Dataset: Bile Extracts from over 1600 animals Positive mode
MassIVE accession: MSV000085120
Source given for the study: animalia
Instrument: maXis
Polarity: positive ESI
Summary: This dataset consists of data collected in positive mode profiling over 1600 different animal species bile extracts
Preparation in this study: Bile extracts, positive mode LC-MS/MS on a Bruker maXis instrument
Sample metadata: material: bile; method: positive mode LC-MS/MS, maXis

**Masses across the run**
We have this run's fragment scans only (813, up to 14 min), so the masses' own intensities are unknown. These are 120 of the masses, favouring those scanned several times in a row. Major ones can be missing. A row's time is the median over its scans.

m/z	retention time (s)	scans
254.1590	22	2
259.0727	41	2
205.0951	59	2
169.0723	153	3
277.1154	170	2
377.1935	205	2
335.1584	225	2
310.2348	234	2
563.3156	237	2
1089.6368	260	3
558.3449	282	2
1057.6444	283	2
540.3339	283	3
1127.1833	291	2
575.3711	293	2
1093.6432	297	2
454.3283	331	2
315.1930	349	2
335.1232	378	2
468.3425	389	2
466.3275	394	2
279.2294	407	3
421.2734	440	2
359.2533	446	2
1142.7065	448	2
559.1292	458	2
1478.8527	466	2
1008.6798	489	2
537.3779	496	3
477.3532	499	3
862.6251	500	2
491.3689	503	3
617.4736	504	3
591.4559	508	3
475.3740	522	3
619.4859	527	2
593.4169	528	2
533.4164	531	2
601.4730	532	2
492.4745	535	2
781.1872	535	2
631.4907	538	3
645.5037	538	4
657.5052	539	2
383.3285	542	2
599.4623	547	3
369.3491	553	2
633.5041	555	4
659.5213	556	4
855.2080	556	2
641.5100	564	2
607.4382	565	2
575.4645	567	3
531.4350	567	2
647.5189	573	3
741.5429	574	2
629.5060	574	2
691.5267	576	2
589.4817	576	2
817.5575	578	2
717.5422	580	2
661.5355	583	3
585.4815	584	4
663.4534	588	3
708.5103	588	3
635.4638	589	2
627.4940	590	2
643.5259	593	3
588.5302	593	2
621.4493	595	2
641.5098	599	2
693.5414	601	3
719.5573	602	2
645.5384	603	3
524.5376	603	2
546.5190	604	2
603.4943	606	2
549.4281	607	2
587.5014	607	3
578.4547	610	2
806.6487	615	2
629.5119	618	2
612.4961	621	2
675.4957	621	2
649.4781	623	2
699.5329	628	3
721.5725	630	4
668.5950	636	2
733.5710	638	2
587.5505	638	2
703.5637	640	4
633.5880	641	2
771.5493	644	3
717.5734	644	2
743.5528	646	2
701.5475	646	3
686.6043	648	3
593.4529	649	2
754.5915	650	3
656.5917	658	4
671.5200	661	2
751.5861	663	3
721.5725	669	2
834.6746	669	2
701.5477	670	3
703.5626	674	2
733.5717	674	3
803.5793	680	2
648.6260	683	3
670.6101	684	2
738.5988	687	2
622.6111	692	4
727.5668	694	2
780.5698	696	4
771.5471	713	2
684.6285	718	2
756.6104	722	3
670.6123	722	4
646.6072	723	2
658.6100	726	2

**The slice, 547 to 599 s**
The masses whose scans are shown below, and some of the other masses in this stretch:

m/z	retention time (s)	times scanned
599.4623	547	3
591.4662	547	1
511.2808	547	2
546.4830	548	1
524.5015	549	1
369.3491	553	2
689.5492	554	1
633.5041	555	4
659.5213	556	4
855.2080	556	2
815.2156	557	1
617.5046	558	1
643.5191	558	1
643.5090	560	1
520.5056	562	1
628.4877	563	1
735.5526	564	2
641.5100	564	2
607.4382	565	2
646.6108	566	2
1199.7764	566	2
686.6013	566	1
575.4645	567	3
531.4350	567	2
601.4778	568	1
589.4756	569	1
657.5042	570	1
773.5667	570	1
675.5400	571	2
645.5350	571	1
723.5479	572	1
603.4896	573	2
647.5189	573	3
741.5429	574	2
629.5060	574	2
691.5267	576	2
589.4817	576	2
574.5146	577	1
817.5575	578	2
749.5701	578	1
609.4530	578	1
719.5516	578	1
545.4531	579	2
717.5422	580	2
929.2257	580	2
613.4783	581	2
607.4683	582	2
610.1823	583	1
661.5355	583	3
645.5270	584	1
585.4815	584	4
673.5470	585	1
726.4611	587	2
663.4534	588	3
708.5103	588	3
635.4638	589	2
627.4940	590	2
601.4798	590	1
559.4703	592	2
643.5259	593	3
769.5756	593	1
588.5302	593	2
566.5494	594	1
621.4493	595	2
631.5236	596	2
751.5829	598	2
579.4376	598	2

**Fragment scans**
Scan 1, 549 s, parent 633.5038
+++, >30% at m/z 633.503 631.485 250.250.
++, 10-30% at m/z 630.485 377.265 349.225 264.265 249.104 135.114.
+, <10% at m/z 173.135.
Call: Best ion formula, uncertain: C39H69O6+. This scan alone may not settle the call.

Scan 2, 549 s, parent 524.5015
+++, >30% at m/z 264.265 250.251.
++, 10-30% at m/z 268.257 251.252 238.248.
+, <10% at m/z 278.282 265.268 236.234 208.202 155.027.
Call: Ion C33H66NO3+, likely [M+H]+ of C33H65NO3; structure open. (p = 0.96) Likely class: Sphingolipids.

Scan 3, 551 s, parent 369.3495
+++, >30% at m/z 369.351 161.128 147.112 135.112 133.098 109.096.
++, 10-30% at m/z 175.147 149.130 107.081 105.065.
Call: The ion is C27H45+. This scan alone may not settle the call. Some main peaks are unassigned, so the spectrum may be mixed.

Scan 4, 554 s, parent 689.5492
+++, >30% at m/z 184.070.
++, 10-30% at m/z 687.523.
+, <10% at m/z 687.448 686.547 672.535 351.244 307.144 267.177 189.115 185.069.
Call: Candidate ion formulas, none certain: C38H77N2O6S+ 0.08.

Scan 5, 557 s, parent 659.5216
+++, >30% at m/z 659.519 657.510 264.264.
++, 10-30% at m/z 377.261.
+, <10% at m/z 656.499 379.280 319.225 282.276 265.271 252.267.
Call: The ion is C39H72NaO6+. This scan alone may not settle the call.

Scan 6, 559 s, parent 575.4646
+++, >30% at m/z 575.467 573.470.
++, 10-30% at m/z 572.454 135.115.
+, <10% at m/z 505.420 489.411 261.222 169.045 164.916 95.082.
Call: Best ion formula, uncertain: C36H63O5+. This scan alone may not settle the call.

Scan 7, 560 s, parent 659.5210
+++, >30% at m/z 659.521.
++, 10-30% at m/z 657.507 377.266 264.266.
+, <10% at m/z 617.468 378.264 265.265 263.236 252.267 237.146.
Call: Mass differences fit C3H6 to 617.468. Ion C39H72NaO6+, likely [M+Na]+ of C39H72O6; structure open. (p = 0.86) Likely class: Glycerolipids. This scan alone may not settle the call.

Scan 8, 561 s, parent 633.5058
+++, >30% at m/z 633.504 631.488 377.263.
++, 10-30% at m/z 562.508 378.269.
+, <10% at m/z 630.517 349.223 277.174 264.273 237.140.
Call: Best ion formula, uncertain: C39H69O6+. This scan alone may not settle the call.

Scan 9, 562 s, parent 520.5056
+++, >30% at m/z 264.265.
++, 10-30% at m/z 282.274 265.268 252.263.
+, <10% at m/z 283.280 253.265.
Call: Fragments are those of a ceramide. Mass fits Cer 18:1;O2/16:0, C34H67NO3, as [M+H-H2O]+.

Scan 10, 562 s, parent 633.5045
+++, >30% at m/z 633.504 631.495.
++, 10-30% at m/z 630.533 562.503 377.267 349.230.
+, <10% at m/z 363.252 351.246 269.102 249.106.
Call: Best ion formula, uncertain: C39H69O6+. This scan alone may not settle the call.

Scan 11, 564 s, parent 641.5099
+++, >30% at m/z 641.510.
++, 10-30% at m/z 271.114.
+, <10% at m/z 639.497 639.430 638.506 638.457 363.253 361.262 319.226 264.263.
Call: Best ion formula, uncertain: C41H69O5+. This scan alone may not settle the call.

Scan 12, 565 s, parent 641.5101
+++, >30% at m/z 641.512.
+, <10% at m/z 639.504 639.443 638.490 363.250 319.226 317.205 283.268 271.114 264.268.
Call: Best ion formula, uncertain: C41H69O5+. This scan alone may not settle the call.

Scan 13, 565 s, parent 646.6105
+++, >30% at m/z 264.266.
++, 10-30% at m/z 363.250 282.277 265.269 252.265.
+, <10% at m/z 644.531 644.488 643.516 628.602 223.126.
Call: Level 3: Cer 18:1;O2/24:2 | C42H79NO3 | [M+H]+.

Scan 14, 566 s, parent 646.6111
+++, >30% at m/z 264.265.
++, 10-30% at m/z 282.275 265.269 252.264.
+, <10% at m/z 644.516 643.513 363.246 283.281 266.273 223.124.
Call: Cer 18:1;O2/24:2, C42H79NO3, [M+H]+; ceramide by its class-specific fragments.

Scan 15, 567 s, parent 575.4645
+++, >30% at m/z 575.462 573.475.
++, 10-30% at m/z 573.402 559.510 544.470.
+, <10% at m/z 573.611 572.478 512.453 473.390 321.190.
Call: Unknown.

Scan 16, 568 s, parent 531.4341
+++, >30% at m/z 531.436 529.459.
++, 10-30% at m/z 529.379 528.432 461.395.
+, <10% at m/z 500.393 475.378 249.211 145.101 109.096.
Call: Best ion formula, uncertain: C32H60NaO4+. This scan alone may not settle the call.

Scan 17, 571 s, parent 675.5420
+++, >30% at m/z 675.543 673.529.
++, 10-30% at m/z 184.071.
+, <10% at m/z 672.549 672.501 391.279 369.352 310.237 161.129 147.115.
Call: Lipid: SM 32:1;O2 (C37H75N2O6P, [M+H]+). Only the total of carbons and double bonds is known.

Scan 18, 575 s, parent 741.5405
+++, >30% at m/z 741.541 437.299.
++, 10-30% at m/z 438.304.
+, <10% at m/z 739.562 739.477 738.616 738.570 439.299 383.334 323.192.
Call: Best ion formula, uncertain: C42H78O8P+. Another ion of the same compound would help confirm this. (p = 0.60)

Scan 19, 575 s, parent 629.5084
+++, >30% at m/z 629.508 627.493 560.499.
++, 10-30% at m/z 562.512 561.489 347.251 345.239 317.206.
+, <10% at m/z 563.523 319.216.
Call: Best ion formula, uncertain: C38H70NaO5+. This scan alone may not settle the call.

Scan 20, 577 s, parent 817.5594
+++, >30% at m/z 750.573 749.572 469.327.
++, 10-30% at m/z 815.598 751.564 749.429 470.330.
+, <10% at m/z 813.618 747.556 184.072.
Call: Best ion formula, uncertain: C47H79NO8P+. What was isolated is the M+1 isotope of that ion.

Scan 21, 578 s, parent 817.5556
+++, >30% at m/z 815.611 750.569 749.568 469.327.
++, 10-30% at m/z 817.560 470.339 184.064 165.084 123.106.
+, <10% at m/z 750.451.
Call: Best ion formula, uncertain: C47H79NO8P+. What was isolated is the M+1 isotope of that ion.

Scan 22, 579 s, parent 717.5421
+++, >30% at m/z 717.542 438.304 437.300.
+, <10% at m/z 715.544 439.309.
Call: Candidate ion formulas, none certain: C40H78O8P+ 0.26.

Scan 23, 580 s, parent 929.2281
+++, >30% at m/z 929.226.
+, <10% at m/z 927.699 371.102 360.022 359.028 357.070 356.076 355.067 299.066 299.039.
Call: Likely siloxane background ion. This scan alone may not settle the call. (p = 0.93)

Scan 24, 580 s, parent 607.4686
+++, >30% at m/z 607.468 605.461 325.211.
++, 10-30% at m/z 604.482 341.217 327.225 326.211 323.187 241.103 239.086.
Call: Best ion formula, uncertain: C38H64NaO4+. This scan alone may not settle the call.

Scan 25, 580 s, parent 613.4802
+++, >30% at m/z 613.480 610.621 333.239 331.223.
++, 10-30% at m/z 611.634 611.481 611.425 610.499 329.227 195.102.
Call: Best ion formula, uncertain: C37H66NaO5+. This scan alone may not settle the call. (p = 0.70)

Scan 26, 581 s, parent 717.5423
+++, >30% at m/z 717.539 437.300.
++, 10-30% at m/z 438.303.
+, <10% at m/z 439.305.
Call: Candidate ion formulas, none certain: C40H78O8P+ 0.28.

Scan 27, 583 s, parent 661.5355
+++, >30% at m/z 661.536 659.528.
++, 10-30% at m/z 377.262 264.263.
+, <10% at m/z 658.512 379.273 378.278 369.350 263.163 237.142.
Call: Best ion formula, uncertain: C36H73N2O8+. This scan alone may not settle the call.

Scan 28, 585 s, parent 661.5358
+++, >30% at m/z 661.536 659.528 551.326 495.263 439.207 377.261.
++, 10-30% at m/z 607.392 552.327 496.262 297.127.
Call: Best ion formula, uncertain: C36H73N2O8+. This scan alone may not settle the call. Some main peaks are unassigned, so the spectrum may be mixed.

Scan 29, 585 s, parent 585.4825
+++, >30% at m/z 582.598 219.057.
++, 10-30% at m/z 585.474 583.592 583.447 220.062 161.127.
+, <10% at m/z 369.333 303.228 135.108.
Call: Best ion formula, uncertain: C38H65O4+. Another ion of the same compound would help confirm this. Some main peaks are unassigned, so the spectrum may be mixed.

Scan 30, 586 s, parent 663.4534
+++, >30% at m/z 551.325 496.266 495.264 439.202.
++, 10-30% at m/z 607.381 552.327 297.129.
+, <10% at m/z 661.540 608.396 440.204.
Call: Mass differences fit C4H8 to 607.381. Likely Tris(2,4-di-tert-butylphenyl)phosphate, CC(C)(C)c1ccc(OP(=O)(Oc2ccc(C(C)(C)C)cc2C(C)(C)C)Oc2ccc(C(C)(C)C)cc2C(C)(C)C)c(C(C)(C)C)c1 (C42H63O4P, [M+H]+). (p = 0.82). Likely class: Organic phosphoric acids and derivatives.
Structure candidates for C42H63O4P [M+H]+, most likely first: Tris(2,4-di-tert-butylphenyl)phosphate, CC(C)(C)c1ccc(OP(=O)(Oc2ccc(C(C)(C)C)cc2C(C)(C)C)Oc2ccc(C(C)(C)C)cc2C(C)(C)C)c(C(C)(C)C)c1 0.82 | none of these 0.18

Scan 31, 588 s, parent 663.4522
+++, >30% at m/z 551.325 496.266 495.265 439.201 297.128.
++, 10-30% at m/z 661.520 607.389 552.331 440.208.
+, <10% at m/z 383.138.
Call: C42H63O4P, [M+H]+: Tris(2,4-di-tert-butylphenyl)phosphate or an isomer (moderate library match). CC(C)(C)c1ccc(OP(=O)(Oc2ccc(C(C)(C)C)cc2C(C)(C)C)Oc2ccc(C(C)(C)C)cc2C(C)(C)C)c(C(C)(C)C)c1. Belongs to Organic acids and derivatives > Organic phosphoric acids and derivatives.

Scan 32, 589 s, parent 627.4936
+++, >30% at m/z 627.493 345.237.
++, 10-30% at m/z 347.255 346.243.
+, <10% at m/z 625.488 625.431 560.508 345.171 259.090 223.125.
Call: Ion C38H68NaO5+, likely [M+Na]+ of C38H68O5; structure open. (p = 0.70)

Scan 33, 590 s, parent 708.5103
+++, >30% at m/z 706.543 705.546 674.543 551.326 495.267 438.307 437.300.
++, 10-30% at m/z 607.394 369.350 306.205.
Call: No annotation.

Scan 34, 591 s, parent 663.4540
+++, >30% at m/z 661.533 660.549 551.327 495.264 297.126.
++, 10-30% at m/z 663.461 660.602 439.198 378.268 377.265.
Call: Best ion formula, uncertain: C42H64O4P+. (p = 0.80) Likely class: Organic phosphoric acids and derivatives.

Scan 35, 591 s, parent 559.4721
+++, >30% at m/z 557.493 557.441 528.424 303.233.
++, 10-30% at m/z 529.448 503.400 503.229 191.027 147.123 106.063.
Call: Mass differences fit CH5N to 528.424. By mass alone: 147.123 C5H15N4O+.

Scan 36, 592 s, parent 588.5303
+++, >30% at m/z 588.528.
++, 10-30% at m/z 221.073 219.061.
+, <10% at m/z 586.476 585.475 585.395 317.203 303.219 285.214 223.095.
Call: Best ion formula, uncertain: C38H70NO3+. This scan alone may not settle the call.

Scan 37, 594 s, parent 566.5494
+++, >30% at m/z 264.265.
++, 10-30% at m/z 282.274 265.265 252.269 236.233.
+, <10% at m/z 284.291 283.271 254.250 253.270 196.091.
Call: Lipid: Cer 18:1;O2/18:0 (C36H71NO3, [M+H]+). Double-bond positions are not determined.

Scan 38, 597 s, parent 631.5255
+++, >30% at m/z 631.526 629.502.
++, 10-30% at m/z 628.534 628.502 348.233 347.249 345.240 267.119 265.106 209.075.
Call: Likely inorganic or metal-containing ion. This scan alone may not settle the call. (p = 0.78)

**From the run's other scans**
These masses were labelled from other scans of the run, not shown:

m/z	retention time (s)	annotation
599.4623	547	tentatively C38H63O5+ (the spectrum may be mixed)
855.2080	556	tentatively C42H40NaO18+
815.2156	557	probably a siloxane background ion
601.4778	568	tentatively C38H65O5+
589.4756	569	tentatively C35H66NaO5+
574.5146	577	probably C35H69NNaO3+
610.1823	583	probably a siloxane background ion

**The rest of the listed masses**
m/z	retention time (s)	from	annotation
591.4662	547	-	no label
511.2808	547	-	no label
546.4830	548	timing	probably [M+Na]+ of the molecule that gives 524.5015 (C33H65NO3)
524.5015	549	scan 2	probably C33H65NO3 [M+H]+
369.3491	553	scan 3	probably C27H45+ (the spectrum may be mixed)
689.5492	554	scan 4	no label
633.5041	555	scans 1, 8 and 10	tentatively C39H69O6+
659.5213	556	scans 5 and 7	probably C39H72O6 [M+Na]+
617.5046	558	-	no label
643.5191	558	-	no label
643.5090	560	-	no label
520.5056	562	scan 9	Cer 18:1;O2/16:0, C34H67NO3 [M+H-H2O]+
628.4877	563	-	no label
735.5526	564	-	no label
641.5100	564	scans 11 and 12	tentatively C41H69O5+
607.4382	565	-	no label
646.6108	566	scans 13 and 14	Cer 18:1;O2/24:2, C42H79NO3 [M+H]+
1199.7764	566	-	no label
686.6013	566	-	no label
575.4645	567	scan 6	tentatively C36H63O5+
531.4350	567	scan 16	tentatively C32H60NaO4+
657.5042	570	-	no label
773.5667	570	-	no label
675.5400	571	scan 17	SM 32:1;O2, C37H75N2O6P [M+H]+
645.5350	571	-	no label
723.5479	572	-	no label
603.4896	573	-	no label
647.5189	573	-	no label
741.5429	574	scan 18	tentatively C42H78O8P+
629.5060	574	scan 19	tentatively C38H70NaO5+
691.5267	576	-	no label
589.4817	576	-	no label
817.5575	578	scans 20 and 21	perhaps an isotope peak of C47H79NO8P+
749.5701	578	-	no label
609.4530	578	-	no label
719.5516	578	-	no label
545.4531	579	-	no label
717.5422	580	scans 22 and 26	no label
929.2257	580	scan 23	probably a siloxane background ion
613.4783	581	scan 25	tentatively C37H66NaO5+
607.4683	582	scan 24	tentatively C38H64NaO4+
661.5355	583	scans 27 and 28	tentatively C36H73N2O8+
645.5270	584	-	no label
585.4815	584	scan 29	tentatively C38H65O4+ (the spectrum may be mixed)
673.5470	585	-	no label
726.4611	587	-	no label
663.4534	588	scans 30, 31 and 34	likely Tris(2,4-di-tert-butylphenyl)phosphate, C42H63O4P [M+H]+, usually a lab contaminant
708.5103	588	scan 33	no label
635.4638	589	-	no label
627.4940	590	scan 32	probably C38H68O5 [M+Na]+
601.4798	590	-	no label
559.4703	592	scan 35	no label
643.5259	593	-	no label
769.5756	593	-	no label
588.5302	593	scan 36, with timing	tentatively C38H70NO3+, though it may just be [M+Na]+ of the molecule that gives 566.5494 (Cer 18:1;O2/18:0)
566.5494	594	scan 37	Cer 18:1;O2/18:0, C36H71NO3 [M+H]+
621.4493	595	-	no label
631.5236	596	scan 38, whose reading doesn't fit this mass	no label
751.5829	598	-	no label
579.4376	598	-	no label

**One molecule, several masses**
- At 549 s, 2 masses probably come from one molecule, C33H65NO3: 524.5015 [M+H]+ and 546.4830 [M+Na]+.